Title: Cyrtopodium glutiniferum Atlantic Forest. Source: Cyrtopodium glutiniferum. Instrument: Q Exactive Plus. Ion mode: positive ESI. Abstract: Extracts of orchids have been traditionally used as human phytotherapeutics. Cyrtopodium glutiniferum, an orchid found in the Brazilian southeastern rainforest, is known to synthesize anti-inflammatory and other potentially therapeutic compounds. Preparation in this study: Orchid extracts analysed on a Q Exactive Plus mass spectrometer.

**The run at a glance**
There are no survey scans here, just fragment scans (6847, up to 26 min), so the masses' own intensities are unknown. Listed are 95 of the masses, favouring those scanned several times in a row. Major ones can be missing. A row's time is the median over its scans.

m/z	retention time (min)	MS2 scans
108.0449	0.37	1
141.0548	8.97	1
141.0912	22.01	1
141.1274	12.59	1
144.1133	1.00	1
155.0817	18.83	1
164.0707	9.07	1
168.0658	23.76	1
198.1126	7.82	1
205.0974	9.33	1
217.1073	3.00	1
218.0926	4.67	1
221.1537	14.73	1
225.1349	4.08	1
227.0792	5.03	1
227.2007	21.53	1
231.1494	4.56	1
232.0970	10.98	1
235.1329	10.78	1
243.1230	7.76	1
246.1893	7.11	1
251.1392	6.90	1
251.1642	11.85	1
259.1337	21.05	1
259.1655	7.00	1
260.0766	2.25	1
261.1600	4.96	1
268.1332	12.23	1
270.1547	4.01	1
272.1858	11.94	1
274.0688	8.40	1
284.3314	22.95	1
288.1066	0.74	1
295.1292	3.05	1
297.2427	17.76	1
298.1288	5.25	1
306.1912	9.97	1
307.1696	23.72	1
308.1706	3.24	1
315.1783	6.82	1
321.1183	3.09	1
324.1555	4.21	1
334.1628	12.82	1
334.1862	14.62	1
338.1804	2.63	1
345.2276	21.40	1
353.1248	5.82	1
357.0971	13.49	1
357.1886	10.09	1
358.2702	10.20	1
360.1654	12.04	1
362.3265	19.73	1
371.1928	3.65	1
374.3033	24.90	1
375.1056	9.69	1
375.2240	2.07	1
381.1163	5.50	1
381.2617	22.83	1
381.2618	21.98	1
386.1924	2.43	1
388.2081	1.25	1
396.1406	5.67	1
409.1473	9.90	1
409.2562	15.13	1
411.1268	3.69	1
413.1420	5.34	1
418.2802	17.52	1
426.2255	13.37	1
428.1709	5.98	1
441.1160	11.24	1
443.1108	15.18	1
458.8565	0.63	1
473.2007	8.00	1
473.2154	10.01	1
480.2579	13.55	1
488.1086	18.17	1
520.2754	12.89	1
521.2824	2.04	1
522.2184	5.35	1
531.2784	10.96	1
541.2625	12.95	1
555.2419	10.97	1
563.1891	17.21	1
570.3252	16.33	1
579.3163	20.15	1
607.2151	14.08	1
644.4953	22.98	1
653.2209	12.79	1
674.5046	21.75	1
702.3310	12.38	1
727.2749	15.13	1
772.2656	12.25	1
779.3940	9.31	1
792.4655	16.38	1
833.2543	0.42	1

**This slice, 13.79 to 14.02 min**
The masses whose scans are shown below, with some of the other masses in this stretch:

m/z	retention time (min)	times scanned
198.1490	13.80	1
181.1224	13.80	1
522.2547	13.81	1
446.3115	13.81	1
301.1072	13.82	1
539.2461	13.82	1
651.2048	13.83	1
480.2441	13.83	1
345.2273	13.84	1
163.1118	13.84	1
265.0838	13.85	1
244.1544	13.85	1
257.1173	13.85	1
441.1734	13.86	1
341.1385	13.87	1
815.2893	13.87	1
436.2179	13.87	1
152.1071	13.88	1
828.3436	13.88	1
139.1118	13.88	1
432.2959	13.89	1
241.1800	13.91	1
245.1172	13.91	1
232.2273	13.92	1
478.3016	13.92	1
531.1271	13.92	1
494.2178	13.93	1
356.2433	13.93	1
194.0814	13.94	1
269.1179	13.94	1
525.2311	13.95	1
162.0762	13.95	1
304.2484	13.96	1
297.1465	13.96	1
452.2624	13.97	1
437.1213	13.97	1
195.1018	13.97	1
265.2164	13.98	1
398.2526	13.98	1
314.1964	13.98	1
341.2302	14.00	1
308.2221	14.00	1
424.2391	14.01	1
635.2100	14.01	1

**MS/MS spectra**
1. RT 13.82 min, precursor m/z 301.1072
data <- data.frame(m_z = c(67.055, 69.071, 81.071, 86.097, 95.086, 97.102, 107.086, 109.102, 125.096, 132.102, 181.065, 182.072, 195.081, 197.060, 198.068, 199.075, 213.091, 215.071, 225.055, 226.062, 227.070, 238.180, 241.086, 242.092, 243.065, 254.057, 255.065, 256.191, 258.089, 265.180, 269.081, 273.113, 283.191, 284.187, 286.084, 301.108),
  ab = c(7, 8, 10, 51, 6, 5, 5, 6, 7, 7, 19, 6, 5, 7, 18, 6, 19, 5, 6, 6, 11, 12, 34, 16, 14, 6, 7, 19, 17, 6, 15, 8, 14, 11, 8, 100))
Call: Losses from the precursor: CO to 273.113, CH4O to 269.081, C2H4O2 to 241.086. Small ions: 132.102 C6H14NO2+, 109.102 C8H13+, 107.086 C8H11+, 97.102 C7H13+, 95.086 C7H11+, 86.097 C5H12N+, 81.071 C6H9+. Often a marker: 86.097 (leucine or isoleucine immonium); isomers are possible.

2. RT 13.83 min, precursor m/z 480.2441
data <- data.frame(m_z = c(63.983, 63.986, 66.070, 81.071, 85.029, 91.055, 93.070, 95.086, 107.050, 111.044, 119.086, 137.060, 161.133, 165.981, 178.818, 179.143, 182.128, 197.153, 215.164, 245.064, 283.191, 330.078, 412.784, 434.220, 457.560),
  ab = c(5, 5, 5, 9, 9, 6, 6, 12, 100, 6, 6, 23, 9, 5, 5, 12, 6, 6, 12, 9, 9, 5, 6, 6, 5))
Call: Small ions: 161.133 C12H17+, 119.086 C9H11+, 111.044 C6H7O2+, 107.050 C7H7O+, 95.086 C7H11+, 93.070 C7H9+, 91.055 C7H7+, 85.029 C4H5O2+, 81.071 C6H9+.

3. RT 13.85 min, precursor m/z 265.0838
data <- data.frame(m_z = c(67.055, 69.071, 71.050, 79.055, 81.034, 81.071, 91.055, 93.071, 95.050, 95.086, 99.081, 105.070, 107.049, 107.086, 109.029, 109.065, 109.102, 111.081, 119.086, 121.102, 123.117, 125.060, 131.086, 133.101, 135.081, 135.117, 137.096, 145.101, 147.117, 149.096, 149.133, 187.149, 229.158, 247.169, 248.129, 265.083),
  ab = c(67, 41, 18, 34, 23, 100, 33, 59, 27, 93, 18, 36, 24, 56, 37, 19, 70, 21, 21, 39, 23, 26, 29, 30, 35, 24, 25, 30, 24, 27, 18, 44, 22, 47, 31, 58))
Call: Tentative formulas, best first: C10H18O6P+ 0.63. If right, neutral C10H17O6P, [M+H]+. Under C10H18O6P+: fragments: 137.096 C9H13O+, 135.117 C10H15+, 135.081 C9H11O+, 133.101 C10H13+, 131.086 C10H11+, 125.060 C7H9O2+, 123.117 C9H15+, 121.102 C9H13+, 119.086 C9H11+, 111.081 C7H11O+, 109.102 C8H13+, 109.065 C7H9O+, 109.029 C6H5O2+, 107.086 C8H11+, 107.049 C7H7O+, 105.070 C8H9+, 99.081 C6H11O+, 95.086 C7H11+, 95.050 C6H7O+, 93.071 C7H9+, 91.055 C7H7+, 81.071 C6H9+, 81.034 C5H5O+, 79.055 C6H7+, 71.050 C4H7O+, 69.071 C5H9+, 67.055 C5H7+.

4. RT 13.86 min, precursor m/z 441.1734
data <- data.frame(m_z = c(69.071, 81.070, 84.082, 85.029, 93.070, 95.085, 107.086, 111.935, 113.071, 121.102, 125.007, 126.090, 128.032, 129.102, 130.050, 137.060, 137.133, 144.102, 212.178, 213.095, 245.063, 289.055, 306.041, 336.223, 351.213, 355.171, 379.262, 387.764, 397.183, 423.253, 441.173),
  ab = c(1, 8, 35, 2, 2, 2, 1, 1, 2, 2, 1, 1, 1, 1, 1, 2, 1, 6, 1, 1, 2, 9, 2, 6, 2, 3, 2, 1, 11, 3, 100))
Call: Small ions: 144.102 C7H14NO2+, 113.071 C5H9N2O+, 93.070 C7H9+, 85.029 C4H5O2+, 84.082 C5H10N+, 81.070 C6H9+. Often a marker: 84.082 (lysine or pipecolate immonium); isomers are possible.

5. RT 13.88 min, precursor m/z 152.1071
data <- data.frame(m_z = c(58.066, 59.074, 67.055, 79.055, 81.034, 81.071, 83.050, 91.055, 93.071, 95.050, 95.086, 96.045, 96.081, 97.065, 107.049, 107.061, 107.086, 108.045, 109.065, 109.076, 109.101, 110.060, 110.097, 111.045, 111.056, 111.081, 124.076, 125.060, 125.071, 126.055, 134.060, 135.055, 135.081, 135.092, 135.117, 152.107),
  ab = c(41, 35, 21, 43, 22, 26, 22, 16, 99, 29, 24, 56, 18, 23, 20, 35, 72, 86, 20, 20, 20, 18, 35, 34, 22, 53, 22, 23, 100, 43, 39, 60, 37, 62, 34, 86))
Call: Tentative composition C9H14NO+. (p = 0.82).
Assigned peaks: 152.107 = C9H14NO+ precursor; 135.081 = C9H11O+; 124.076 = C7H10NO+; 111.081 = C7H11O+; 110.097 = C7H12N+; 110.060 = C6H8NO+; 109.101 = C8H13+; 109.065 = C7H9O+; 108.045 = C6H6NO+; 107.086 = C8H11+; 107.049 = C7H7O+; 97.065 = C6H9O+; 96.081 = C6H10N+; 96.045 = C5H6NO+; 95.086 = C7H11+; 95.050 = C6H7O+; 93.071 = C7H9+; 91.055 = C7H7+; 83.050 = C5H7O+; 81.071 = C6H9+; 81.034 = C5H5O+; 79.055 = C6H7+; 67.055 = C5H7+; 58.066 = C3H8N+

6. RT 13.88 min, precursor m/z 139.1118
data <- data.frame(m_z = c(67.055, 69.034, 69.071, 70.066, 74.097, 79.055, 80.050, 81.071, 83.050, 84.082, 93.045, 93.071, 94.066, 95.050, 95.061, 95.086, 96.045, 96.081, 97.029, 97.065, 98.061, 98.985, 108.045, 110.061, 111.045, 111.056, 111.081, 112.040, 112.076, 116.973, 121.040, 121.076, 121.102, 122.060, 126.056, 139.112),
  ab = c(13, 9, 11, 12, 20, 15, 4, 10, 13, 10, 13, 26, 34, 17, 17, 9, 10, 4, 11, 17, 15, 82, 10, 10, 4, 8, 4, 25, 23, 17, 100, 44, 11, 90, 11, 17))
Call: Losses from the precursor: H2O to 121.102, C3H6 to 97.065, C2H6O to 93.071, C4H8 to 83.050. Small ions: 121.102 C9H13+, 97.065 C6H9O+, 95.086 C7H11+, 95.061 C5H7N2+, 95.050 C6H7O+, 94.066 C6H8N+, 93.071 C7H9+, 84.082 C5H10N+, 83.050 C5H7O+, 81.071 C6H9+, 79.055 C6H7+, 70.066 C4H8N+, 69.071 C5H9+, 69.034 C4H5O+.

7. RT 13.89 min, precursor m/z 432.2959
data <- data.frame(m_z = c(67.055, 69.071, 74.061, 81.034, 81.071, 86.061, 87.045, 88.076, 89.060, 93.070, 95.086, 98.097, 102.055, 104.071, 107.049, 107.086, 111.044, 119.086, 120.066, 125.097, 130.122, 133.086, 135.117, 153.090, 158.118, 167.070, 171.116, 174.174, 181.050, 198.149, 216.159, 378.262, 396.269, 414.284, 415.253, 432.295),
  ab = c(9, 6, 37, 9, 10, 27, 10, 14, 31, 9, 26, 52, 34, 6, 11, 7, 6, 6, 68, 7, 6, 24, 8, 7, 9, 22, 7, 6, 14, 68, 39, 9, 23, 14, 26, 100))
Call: Tentative formulas, best first: C22H42NO7+ 0.88. If right, neutral C22H41NO7, [M+H]+. Under C22H42NO7+: assigned product ions: 216.159 C11H22NO3+, 198.149 C11H20NO2+, 181.050 C9H9O4+, 167.070 C9H11O3+, 158.118 C8H16NO2+, 135.117 C10H15+, 133.086 C6H13O3+, 130.122 C7H16NO+, 125.097 C8H13O+, 120.066 C4H10NO3+, 119.086 C9H11+, 111.044 C6H7O2+, 107.086 C8H11+, 107.049 C7H7O+, 104.071 C4H10NO2+, 102.055 C4H8NO2+, 98.097 C6H12N+, 95.086 C7H11+, 93.070 C7H9+, 89.060 C4H9O2+, 88.076 C4H10NO+, 87.045 C4H7O2+, 86.061 C4H8NO+, 81.071 C6H9+, 81.034 C5H5O+, 74.061 C3H8NO+, 69.071 C5H9+, 67.055 C5H7+.

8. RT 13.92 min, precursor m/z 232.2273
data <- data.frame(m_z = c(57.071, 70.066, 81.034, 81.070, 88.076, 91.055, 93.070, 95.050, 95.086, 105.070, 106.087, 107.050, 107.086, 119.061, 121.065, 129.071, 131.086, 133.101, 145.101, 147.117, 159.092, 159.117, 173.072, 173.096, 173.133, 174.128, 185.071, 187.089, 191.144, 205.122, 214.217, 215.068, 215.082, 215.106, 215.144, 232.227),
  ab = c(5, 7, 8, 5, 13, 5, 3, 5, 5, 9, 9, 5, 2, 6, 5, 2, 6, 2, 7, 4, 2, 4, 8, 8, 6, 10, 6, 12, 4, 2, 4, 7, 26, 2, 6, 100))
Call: Composition C13H30NO2+; not identified further. A better scan would help confirm this.

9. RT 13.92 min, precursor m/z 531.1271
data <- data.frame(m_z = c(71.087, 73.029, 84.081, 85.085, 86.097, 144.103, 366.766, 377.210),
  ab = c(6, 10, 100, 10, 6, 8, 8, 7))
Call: Small ions: 84.081 C5H10N+, 73.029 C3H5O2+. Often a marker: 84.081 (lysine or pipecolate immonium); isomers are possible.

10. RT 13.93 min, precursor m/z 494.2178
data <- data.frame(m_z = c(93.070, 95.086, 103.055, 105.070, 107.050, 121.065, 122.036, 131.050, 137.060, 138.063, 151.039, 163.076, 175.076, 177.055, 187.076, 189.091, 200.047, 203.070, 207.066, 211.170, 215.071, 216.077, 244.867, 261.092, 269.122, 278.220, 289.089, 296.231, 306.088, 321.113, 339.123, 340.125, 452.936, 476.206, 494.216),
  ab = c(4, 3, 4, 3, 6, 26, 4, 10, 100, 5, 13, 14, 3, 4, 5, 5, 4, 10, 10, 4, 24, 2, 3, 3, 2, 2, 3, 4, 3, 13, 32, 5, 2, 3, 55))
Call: Small ions: 121.065 C8H9O+, 107.050 C7H7O+.

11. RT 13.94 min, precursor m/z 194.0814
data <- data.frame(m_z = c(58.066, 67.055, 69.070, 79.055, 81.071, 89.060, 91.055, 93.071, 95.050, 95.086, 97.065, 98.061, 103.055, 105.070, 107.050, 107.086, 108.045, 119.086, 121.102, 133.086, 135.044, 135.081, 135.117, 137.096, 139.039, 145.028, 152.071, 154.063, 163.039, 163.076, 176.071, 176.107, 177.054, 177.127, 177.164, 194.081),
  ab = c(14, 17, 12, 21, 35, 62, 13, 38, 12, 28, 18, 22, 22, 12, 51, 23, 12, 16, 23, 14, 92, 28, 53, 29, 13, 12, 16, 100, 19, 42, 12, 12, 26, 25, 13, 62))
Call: Composition C10H12NO3+; not identified further. (p = 0.98).
Assigned peaks: 194.081 = C10H12NO3+ precursor; 176.071 = C10H10NO2+; 163.039 = C9H7O3+; 154.063 = C8H10O3+•; 152.071 = C8H10NO2+; 145.028 = C9H5O2+; 139.039 = C7H7O3+; 135.081 = C9H11O+; 135.044 = C8H7O2+; 119.086 = C9H11+; 108.045 = C6H6NO+; 107.086 = C8H11+; 107.050 = C7H7O+; 105.070 = C8H9+; 103.055 = C8H7+; 98.061 = C5H8NO+; 97.065 = C6H9O+; 95.086 = C7H11+; 95.050 = C6H7O+; 93.071 = C7H9+; 91.055 = C7H7+; 89.060 = C4H9O2+; 81.071 = C6H9+; 79.055 = C6H7+; 69.070 = C5H9+; 67.055 = C5H7+; 58.066 = C3H8N+

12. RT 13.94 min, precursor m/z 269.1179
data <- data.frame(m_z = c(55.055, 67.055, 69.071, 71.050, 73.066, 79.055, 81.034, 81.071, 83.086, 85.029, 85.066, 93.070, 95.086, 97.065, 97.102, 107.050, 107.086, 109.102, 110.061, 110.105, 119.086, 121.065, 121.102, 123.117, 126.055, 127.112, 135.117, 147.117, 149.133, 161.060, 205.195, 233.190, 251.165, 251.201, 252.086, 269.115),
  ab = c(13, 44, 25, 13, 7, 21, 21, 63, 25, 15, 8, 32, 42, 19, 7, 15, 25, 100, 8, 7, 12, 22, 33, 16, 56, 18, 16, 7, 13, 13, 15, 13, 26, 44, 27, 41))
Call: Small ions: 127.112 C8H15O+, 121.102 C9H13+, 121.065 C8H9O+, 119.086 C9H11+, 110.061 C6H8NO+, 107.086 C8H11+, 107.050 C7H7O+, 97.102 C7H13+, 97.065 C6H9O+, 95.086 C7H11+, 93.070 C7H9+, 85.066 C5H9O+, 85.029 C4H5O2+, 83.086 C6H11+, 81.071 C6H9+, 81.034 C5H5O+, 79.055 C6H7+, 73.066 C4H9O+, 69.071 C5H9+.

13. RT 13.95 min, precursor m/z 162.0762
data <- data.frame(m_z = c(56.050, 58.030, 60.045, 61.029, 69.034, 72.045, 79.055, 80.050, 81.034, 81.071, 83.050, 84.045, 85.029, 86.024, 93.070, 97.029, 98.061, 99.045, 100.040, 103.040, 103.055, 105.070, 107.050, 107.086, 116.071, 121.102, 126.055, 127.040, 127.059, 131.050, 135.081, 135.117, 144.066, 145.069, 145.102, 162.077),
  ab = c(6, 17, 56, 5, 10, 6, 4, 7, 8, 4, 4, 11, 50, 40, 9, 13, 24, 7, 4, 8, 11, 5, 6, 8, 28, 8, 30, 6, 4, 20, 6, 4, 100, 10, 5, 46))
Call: Composition C6H12NO4+; not identified further. (p = 1.00).
Structure candidates, most likely first: 2-amino-3,4,5,6-tetrahydroxyhexanal, NC(C=O)C(O)C(O)C(O)CO as [M+H-H2O]+ (11%); Glucosamine, NC1C(O)OC(CO)C(O)C1O as [M+H-H2O]+ (5%); 3-amino-2,3-dideoxy-scyllo-inosose, NC1CC(=O)C(O)C(O)C1O as [M+H]+ (3%); none of these (81%)
Assigned peaks: 162.077 = C6H12NO4+ precursor; 144.066 = C6H10NO3+; 127.040 = C6H7O3+; 126.055 = C6H8NO2+; 116.071 = C5H10NO2+; 103.040 = C4H7O3+; 100.040 = C4H6NO2+; 99.045 = C5H7O2+; 98.061 = C5H8NO+; 97.029 = C5H5O2+; 86.024 = C3H4NO2+; 85.029 = C4H5O2+; 84.045 = C4H6NO+; 83.050 = C5H7O+; 81.034 = C5H5O+; 80.050 = C5H6N+; 72.045 = C3H6NO+; 69.034 = C4H5O+; 61.029 = C2H5O2+; 60.045 = C2H6NO+; 58.030 = C2H4NO+; 56.050 = C3H6N+

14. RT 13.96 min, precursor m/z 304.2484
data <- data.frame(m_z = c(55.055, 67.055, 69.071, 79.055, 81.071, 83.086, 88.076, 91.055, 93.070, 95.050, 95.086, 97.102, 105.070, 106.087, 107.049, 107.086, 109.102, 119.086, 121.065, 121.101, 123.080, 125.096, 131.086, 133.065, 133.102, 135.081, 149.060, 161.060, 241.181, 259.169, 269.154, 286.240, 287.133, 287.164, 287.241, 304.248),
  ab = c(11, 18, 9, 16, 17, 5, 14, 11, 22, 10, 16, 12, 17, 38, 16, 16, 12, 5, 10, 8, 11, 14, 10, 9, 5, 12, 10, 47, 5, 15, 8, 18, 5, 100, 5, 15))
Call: Small ions: 106.087 C4H12NO2+, 97.102 C7H13+, 95.086 C7H11+, 95.050 C6H7O+, 93.070 C7H9+, 91.055 C7H7+, 88.076 C4H10NO+, 83.086 C6H11+, 81.071 C6H9+, 79.055 C6H7+, 69.071 C5H9+.

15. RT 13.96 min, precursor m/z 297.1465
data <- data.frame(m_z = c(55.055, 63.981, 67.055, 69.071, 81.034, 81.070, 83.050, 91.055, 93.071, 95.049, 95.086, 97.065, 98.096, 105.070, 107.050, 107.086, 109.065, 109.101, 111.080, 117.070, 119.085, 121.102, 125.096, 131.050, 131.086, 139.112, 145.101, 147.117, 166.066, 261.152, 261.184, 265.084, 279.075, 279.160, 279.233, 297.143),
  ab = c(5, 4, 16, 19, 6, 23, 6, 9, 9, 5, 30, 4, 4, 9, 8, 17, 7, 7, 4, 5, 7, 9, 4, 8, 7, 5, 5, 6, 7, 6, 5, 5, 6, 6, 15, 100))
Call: Small ions: 147.117 C11H15+, 139.112 C9H15O+, 131.086 C10H11+, 125.096 C8H13O+, 121.102 C9H13+, 117.070 C9H9+, 109.101 C8H13+, 109.065 C7H9O+, 107.086 C8H11+, 107.050 C7H7O+, 105.070 C8H9+, 97.065 C6H9O+, 95.086 C7H11+, 95.049 C6H7O+, 93.071 C7H9+, 91.055 C7H7+, 83.050 C5H7O+, 81.070 C6H9+, 81.034 C5H5O+, 69.071 C5H9+, 67.055 C5H7+. Often a marker: 91.055 (benzyl or tropylium); isomers are possible.

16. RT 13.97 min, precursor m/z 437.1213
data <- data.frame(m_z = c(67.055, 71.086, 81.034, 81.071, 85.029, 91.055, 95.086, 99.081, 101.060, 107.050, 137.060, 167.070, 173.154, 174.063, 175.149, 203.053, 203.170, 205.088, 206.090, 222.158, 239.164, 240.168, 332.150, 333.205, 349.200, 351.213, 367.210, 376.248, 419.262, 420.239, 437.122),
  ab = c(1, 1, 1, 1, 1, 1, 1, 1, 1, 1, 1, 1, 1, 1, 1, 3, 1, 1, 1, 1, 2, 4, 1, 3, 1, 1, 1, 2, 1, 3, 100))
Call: Composition C19H26KO9+; not identified further. Another ion of the same compound would help confirm this.

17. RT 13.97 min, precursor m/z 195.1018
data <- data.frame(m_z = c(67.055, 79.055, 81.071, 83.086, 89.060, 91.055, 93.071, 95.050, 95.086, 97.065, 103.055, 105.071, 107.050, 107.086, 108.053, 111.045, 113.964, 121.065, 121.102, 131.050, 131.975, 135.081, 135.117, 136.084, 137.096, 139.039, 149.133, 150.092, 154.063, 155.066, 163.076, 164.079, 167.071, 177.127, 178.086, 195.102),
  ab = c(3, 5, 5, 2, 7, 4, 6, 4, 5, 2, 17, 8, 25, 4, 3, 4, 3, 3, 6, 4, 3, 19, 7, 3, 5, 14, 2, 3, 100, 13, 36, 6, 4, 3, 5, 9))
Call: Tentative: 4-Allyl-2,6-dimethoxyphenol (C11H14O3, [M+H]+), c1(O)c(OC)cc(CC=C)cc1OC, or a close isomer.
Assigned peaks: 195.102 = C11H15O3+ precursor; 167.071 = C9H11O3+; 163.076 = C10H11O2+; 154.063 = C8H10O3+•; 139.039 = C7H7O3+; 135.081 = C9H11O+; 131.050 = C9H7O+; 121.065 = C8H9O+; 111.045 = C6H7O2+; 107.050 = C7H7O+; 105.071 = C8H9+; 103.055 = C8H7+; 95.050 = C6H7O+; 91.055 = C7H7+; 79.055 = C6H7+

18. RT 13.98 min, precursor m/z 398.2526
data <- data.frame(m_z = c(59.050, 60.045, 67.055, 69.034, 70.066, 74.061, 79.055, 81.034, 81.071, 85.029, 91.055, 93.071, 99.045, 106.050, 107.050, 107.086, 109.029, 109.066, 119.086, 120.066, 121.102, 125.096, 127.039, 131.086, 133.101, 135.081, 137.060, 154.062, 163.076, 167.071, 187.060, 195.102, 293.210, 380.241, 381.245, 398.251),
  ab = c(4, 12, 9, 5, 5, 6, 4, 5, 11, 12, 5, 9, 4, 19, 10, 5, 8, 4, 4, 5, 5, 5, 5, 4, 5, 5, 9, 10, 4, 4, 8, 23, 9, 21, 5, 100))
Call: Likely formula C19H37NO6 ([M+Na]+, ion C19H37NNaO6+). A better scan would help confirm this. (p = 0.85).
Assigned peaks: 398.251 = C19H37NNaO6+ precursor; 293.210 = C16H30NaO3+; 195.102 = C11H15O3+; 187.060 = C8H11O5+; 167.071 = C9H11O3+; 163.076 = C10H11O2+; 137.060 = C8H9O2+; 135.081 = C9H11O+; 133.101 = C10H13+; 131.086 = C10H11+; 127.039 = C6H7O3+; 125.096 = C8H13O+; 121.102 = C9H13+; 120.066 = C4H10NO3+; 119.086 = C9H11+; 109.066 = C7H9O+; 109.029 = C6H5O2+; 107.086 = C8H11+; 107.050 = C7H7O+; 106.050 = C3H8NO3+; 99.045 = C5H7O2+; 93.071 = C7H9+; 91.055 = C7H7+; 85.029 = C4H5O2+; 81.071 = C6H9+; 81.034 = C5H5O+; 79.055 = C6H7+; 74.061 = C3H8NO+; 70.066 = C4H8N+; 69.034 = C4H5O+; 67.055 = C5H7+; 60.045 = C2H6NO+; 59.050 = C3H7O+

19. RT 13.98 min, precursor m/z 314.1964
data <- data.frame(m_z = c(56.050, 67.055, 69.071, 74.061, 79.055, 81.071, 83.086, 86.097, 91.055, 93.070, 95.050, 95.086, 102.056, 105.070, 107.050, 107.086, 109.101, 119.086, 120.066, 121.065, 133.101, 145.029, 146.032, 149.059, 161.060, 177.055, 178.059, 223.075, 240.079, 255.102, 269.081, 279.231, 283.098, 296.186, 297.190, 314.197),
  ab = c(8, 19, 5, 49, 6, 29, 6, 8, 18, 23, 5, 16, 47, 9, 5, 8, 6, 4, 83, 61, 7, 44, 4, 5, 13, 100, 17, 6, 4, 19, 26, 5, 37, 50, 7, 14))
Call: Composition C16H28NO5+; not identified further. (p = 0.99).
Assigned peaks: 314.197 = C16H28NO5+ precursor; 296.186 = C16H26NO4+; 161.060 = C10H9O2+; 145.029 = C9H5O2+; 133.101 = C10H13+; 121.065 = C8H9O+; 120.066 = C4H10NO3+; 119.086 = C9H11+; 109.101 = C8H13+; 107.086 = C8H11+; 107.050 = C7H7O+; 105.070 = C8H9+; 102.056 = C4H8NO2+; 95.086 = C7H11+; 95.050 = C6H7O+; 93.070 = C7H9+; 91.055 = C7H7+; 86.097 = C5H12N+; 83.086 = C6H11+; 81.071 = C6H9+; 79.055 = C6H7+; 74.061 = C3H8NO+; 69.071 = C5H9+; 67.055 = C5H7+; 56.050 = C3H6N+

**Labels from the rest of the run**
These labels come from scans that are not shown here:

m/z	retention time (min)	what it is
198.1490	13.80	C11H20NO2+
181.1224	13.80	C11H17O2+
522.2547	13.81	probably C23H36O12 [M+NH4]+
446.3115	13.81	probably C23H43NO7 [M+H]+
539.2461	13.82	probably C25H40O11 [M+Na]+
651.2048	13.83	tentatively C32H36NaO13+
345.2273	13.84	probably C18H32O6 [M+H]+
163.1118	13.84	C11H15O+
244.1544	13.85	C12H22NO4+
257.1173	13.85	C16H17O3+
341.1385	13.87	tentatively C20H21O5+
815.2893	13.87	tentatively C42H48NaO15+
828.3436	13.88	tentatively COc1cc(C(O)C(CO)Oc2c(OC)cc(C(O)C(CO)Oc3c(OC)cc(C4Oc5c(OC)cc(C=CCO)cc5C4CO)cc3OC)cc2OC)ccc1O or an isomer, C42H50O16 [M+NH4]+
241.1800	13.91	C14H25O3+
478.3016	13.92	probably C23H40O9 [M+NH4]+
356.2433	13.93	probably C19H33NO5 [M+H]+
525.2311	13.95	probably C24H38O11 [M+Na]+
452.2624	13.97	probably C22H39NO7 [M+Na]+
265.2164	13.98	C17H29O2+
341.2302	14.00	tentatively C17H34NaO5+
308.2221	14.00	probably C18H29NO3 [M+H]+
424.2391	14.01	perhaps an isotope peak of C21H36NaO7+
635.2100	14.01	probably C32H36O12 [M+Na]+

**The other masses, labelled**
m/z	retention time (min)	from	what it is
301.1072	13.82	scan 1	no label
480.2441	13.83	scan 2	no label
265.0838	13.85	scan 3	no label
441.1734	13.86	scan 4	no label
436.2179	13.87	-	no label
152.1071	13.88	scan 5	tentatively C9H14NO+
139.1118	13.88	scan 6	no label
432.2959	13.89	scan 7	no label
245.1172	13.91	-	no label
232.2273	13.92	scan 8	probably C13H30NO2+
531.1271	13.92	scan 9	no label
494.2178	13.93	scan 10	no label
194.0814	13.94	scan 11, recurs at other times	C10H12NO3+ (perhaps background, or a peak's tail)
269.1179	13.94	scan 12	no label
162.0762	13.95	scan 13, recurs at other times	C6H12NO4+ (perhaps background, or a peak's tail)
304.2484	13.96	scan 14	no label
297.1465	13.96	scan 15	no label
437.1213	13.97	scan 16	probably C19H26KO9+
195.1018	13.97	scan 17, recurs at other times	tentatively 4-Allyl-2,6-dimethoxyphenol or an isomer, C11H14O3 [M+H]+ (perhaps background, or a peak's tail)
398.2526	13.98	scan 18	probably C19H37NO6 [M+Na]+
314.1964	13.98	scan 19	C16H28NO5+